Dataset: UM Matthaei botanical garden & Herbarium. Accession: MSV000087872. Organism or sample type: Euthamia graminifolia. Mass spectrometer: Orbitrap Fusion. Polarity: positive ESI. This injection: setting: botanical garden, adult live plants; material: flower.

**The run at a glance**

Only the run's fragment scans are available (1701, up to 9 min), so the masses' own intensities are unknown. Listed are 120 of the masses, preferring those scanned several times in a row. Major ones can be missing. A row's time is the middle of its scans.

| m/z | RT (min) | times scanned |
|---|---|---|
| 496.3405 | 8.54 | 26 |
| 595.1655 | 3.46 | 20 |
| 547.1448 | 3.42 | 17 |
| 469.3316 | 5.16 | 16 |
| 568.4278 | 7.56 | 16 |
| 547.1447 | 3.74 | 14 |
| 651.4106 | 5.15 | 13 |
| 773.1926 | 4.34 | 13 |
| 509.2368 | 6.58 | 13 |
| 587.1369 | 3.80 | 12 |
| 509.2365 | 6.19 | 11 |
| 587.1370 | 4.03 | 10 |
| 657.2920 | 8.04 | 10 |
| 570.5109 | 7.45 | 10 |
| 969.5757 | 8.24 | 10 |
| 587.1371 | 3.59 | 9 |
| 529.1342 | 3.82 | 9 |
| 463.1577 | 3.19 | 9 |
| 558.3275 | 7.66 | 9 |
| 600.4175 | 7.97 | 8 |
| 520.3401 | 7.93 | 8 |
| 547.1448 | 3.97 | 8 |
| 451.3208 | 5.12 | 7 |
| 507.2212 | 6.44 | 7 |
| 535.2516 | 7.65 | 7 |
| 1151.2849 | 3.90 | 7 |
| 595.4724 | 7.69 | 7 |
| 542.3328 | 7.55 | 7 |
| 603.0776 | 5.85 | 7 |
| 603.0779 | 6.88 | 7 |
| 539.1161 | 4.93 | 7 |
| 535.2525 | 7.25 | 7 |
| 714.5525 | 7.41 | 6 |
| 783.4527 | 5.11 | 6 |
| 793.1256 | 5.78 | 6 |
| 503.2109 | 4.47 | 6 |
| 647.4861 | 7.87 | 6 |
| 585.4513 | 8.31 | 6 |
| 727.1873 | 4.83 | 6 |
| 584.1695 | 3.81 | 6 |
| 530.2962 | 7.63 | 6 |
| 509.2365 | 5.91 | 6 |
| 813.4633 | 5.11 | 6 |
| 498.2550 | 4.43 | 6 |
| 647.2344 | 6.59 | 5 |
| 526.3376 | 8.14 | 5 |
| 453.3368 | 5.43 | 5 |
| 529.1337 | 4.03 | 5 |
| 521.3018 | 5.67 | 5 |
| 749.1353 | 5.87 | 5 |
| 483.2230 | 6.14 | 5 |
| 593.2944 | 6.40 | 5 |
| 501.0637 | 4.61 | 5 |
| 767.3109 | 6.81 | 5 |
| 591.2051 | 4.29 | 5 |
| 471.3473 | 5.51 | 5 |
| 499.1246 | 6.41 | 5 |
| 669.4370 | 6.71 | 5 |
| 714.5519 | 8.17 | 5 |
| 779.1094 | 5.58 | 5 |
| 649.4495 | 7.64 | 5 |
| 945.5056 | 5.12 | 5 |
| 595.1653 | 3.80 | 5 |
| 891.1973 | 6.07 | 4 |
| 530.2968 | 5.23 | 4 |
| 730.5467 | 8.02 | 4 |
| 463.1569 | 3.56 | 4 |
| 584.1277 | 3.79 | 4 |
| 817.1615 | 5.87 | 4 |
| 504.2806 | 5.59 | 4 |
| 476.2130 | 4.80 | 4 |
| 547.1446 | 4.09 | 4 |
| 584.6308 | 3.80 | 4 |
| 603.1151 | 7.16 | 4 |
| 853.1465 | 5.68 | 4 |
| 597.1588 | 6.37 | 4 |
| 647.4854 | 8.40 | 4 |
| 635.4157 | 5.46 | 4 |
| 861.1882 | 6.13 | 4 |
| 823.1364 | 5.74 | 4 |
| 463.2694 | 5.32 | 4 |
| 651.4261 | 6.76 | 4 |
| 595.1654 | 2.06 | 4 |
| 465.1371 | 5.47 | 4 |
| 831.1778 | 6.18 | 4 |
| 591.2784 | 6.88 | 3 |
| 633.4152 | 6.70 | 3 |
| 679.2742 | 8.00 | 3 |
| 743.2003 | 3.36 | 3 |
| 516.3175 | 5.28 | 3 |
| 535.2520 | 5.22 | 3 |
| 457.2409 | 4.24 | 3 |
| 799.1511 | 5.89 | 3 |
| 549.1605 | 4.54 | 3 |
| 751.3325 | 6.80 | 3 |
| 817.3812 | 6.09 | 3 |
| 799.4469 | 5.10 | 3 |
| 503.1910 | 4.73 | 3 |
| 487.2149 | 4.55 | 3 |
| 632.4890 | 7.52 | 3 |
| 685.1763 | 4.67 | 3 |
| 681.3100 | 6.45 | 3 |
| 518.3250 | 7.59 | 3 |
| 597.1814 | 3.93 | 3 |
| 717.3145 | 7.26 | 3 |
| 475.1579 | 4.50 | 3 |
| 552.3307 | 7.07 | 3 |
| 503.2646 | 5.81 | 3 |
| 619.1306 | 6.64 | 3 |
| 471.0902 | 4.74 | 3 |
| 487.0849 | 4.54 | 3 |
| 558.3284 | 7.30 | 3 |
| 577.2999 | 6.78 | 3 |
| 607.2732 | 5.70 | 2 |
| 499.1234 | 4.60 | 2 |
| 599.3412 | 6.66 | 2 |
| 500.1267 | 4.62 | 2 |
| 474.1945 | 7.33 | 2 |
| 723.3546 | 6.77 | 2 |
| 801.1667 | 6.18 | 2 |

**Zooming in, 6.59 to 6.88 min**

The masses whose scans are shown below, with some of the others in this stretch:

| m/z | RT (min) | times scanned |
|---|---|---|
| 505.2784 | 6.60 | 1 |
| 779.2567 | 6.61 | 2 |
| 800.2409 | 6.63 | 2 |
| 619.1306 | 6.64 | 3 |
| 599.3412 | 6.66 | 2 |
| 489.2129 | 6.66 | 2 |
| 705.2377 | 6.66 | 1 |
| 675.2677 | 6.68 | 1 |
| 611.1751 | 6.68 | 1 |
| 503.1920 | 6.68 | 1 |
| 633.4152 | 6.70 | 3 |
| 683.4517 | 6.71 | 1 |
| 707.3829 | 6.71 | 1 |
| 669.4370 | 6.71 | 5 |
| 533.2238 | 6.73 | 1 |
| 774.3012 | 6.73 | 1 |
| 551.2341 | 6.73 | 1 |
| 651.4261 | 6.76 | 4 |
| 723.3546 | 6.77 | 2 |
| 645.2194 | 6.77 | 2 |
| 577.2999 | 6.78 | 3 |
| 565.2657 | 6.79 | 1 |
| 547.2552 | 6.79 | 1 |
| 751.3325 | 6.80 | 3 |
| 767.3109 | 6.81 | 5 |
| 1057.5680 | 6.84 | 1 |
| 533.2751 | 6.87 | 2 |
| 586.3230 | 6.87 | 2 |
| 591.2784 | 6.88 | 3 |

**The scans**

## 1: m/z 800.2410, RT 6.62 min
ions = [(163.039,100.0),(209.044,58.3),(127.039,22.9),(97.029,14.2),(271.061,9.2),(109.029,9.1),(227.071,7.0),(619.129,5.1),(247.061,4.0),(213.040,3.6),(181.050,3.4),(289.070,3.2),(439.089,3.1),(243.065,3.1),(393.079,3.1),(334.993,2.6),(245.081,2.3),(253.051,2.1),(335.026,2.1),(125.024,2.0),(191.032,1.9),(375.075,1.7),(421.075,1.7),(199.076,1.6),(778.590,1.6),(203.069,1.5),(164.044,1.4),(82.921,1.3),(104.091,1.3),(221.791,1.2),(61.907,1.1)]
Ion C38H42NO18+, likely [M+NH4]+ of C38H38O18; structure open.

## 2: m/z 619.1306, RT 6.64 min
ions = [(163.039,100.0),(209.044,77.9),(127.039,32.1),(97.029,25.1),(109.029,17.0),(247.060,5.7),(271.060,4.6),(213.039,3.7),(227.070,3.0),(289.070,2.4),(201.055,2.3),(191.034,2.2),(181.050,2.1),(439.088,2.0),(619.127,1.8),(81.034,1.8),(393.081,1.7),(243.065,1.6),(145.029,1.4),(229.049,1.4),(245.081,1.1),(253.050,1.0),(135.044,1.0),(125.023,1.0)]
Peaks explained: 209.044 C10H9O5+, 163.039 C9H7O3+. Ion formula probably C28H27O16+.

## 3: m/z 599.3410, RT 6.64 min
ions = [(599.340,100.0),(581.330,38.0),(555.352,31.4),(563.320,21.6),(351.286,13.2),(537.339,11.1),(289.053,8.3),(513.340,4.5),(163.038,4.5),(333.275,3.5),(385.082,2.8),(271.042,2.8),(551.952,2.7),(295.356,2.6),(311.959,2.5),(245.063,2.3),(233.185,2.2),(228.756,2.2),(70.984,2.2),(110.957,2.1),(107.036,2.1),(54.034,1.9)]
Ion formula probably C29H52NaO11+. This ion alone may not settle the call.

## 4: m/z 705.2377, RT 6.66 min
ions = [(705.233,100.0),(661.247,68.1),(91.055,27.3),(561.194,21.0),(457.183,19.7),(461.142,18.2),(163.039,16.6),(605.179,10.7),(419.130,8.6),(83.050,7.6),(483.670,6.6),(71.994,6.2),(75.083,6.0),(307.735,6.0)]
Fragments: 661.247 C31H42NaO14+, 561.194 C26H34NaO12+, 457.183 C23H30NaO8+, 91.055 C7H7+. Ion C32H42NaO16+, likely [M+Na]+ of C32H42O16; structure open.

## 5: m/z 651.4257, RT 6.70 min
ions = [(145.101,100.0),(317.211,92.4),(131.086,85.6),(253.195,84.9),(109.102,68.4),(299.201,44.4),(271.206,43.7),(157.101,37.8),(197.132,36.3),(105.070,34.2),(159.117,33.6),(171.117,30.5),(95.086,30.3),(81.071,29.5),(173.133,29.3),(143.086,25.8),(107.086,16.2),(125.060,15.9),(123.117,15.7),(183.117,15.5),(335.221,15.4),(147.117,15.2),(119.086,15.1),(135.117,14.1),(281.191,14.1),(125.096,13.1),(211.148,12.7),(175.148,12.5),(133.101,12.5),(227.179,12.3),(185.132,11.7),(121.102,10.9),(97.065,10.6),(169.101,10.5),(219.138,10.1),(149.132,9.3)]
The ion is C40H59O7+. This ion alone may not settle the call.

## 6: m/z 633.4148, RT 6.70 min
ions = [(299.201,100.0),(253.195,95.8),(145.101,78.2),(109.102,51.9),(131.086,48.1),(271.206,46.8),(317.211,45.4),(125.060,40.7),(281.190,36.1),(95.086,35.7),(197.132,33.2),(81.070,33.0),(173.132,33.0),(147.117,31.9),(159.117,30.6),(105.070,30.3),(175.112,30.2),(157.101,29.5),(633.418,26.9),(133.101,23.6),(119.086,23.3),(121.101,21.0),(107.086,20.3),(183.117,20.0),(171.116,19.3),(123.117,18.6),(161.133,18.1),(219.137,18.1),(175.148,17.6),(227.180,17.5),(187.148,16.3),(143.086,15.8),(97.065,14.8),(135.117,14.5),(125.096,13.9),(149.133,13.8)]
Ion formula probably C40H57O6+.

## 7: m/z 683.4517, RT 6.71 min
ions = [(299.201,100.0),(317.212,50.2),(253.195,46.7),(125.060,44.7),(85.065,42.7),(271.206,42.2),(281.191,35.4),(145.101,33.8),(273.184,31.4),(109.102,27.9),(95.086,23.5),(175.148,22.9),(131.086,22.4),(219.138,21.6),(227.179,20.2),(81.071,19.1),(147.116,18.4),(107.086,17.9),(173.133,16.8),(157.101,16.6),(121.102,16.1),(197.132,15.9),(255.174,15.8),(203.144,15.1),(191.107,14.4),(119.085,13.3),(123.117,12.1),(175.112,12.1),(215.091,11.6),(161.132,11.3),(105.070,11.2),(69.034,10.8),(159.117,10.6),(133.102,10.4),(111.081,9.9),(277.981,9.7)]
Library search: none. Formula candidates: C41H63O8+, score 0.70. Top candidate: [M+H]+ of C41H62O8. Under C41H63O8+: assigned product ions: 317.212 C20H29O3+, 299.201 C20H27O2+, 253.195 C19H25+, 125.060 C7H9O2+.

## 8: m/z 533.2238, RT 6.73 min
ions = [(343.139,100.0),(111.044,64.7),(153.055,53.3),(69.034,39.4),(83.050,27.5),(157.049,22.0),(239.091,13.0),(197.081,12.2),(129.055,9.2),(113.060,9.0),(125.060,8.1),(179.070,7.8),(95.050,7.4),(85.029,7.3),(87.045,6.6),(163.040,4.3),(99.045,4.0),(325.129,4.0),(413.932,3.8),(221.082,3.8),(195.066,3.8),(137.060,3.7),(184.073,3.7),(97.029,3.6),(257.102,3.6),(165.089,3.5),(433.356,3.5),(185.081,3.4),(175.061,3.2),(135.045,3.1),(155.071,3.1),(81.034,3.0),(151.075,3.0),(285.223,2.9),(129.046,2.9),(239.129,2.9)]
Assigned product ions: 343.139 C16H23O8+, 157.049 C7H9O4+, 153.055 C8H9O3+, 111.044 C6H7O2+, 83.050 C5H7O+, 69.034 C4H5O+. Ion formula probably C24H37O13+.

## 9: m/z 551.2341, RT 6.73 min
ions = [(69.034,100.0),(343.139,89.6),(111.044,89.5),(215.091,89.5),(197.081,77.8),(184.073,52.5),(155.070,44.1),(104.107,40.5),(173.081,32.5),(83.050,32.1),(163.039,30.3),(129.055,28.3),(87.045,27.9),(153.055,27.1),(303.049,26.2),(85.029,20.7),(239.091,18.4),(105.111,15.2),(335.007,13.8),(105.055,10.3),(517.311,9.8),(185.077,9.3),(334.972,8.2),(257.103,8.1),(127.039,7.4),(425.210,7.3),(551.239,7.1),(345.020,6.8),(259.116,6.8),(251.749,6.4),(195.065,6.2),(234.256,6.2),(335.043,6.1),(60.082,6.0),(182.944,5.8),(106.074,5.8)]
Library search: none. No formula scored well. Small ions: 155.070 C8H11O3+, 111.044 C6H7O2+, 104.107 C5H14NO+, 83.050 C5H7O+, 69.034 C4H5O+. Commonly read as 104.107 (choline), though other structures fit.

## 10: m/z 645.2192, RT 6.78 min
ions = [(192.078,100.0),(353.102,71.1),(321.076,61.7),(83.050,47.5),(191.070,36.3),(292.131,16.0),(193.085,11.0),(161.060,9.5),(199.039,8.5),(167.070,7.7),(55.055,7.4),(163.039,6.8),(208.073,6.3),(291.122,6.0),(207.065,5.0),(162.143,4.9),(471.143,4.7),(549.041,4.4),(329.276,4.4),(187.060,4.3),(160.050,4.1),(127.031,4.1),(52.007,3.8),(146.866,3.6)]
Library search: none. Formula candidates: C32H37O14+, score 0.65. Top candidate: [M+H]+ of C32H36O14. Small ions: 83.050 C5H7O+.

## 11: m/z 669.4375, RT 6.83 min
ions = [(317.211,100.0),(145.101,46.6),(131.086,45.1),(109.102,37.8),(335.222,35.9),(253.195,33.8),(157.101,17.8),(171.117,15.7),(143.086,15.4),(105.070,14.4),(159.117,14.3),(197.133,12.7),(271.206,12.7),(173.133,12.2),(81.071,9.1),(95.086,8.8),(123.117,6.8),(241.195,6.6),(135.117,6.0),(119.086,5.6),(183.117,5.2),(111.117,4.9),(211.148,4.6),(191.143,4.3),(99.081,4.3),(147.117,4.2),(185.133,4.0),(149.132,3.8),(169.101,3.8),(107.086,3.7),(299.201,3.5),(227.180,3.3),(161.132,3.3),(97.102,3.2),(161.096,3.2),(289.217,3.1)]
Fragments: 335.222 C20H31O4+, 317.211 C20H29O3+, 253.195 C19H25+, 145.101 C11H13+, 131.086 C10H11+, 109.102 C8H13+. The ion is C40H61O8+.

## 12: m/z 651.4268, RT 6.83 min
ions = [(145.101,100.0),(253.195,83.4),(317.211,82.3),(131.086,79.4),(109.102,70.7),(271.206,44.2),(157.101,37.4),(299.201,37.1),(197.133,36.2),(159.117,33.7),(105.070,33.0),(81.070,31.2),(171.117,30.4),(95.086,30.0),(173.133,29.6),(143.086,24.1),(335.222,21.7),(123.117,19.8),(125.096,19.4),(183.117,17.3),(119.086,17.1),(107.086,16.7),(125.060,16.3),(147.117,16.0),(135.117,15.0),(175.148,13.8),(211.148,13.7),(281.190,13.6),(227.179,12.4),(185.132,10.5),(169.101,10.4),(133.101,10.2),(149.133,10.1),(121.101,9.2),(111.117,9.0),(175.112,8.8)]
The ion is C40H59O7+. This ion alone may not settle the call.

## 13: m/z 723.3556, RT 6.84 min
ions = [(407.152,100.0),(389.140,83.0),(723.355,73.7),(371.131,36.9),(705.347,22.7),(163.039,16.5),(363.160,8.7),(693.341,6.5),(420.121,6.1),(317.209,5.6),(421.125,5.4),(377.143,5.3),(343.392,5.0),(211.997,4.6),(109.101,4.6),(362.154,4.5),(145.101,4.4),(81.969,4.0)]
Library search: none. Formula candidates: C40H50F3N4O3S+, score 0.74; C45H47N4O5+, score 0.08. Top candidate: [M+H]+ of C40H49F3N4O3S. Under C40H50F3N4O3S+: fragments: 705.347 C40H48F3N4O2S+, 421.125 C26H20F3S+, 420.121 C25H17F3NO2+, 317.209 C18H28F3O+. Precursor loses H2O to 705.347.

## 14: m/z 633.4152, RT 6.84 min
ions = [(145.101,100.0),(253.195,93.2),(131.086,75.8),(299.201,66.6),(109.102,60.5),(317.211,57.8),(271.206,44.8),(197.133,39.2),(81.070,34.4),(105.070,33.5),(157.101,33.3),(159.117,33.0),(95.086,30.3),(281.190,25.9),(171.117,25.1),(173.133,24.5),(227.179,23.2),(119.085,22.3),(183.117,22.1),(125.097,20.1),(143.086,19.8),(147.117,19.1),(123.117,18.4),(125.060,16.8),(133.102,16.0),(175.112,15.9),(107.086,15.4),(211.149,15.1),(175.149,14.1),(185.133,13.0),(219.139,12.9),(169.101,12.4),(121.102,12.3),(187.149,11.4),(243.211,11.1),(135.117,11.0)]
Ion formula probably C40H57O6+.

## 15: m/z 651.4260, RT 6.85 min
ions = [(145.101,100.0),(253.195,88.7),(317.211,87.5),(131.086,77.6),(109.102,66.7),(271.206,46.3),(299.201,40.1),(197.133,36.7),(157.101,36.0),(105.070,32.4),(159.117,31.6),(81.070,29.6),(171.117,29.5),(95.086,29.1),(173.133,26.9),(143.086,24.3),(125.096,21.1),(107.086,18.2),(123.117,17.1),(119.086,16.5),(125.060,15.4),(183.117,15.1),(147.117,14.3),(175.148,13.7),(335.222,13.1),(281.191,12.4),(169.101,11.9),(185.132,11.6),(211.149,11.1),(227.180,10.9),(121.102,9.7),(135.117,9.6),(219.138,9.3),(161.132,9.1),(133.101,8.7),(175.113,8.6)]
The ion is C40H59O7+. This ion alone may not settle the call.

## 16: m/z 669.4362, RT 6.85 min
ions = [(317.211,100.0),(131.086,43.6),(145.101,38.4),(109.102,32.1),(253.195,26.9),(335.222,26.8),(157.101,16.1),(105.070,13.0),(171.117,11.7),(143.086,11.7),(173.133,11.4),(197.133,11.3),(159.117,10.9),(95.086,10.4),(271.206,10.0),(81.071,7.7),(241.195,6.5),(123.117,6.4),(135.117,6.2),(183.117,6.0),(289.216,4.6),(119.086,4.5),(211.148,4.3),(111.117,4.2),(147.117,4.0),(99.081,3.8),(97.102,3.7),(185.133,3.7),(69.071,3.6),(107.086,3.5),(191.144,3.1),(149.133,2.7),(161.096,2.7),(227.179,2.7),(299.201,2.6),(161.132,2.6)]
The ion is C40H61O8+.

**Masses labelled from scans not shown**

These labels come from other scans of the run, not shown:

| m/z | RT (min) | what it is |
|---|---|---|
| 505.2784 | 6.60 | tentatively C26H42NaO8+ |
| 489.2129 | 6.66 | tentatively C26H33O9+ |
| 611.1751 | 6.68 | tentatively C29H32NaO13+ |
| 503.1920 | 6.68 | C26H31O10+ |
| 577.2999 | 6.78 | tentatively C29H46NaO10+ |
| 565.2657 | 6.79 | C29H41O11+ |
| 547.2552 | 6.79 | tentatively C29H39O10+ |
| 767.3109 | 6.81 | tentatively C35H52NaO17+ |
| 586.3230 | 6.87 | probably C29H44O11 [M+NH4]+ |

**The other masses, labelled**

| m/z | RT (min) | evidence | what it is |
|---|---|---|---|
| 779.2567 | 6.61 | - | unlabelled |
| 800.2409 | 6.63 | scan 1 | probably C38H38O18 [M+NH4]+ |
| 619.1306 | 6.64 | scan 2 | tentatively C28H27O16+ |
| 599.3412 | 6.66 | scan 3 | tentatively C29H52NaO11+ |
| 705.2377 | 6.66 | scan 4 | probably C32H42O16 [M+Na]+ |
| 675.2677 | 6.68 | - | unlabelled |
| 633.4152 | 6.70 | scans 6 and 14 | tentatively C40H57O6+ |
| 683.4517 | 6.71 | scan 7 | unlabelled |
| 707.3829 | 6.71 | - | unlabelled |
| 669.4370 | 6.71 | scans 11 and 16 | C40H61O8+ |
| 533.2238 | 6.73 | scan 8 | tentatively C24H37O13+ |
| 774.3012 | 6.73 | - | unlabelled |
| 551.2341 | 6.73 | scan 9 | unlabelled |
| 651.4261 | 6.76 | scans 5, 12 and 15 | probably C40H59O7+ |
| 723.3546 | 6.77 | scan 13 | unlabelled |
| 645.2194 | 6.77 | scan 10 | unlabelled |
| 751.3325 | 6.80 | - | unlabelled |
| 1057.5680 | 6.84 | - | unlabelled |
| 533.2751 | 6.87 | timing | probably [M+H-2H2O]+ of the molecule that gives 586.3230 (C29H44O11) |
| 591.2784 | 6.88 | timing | probably [M+Na]+ of the molecule that gives 586.3230 (C29H44O11) |

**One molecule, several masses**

- At 6.87 min, 3 masses probably come from one molecule, C29H44O11: 586.3230 [M+NH4]+, 591.2784 [M+Na]+ and 533.2751 [M+H-2H2O]+.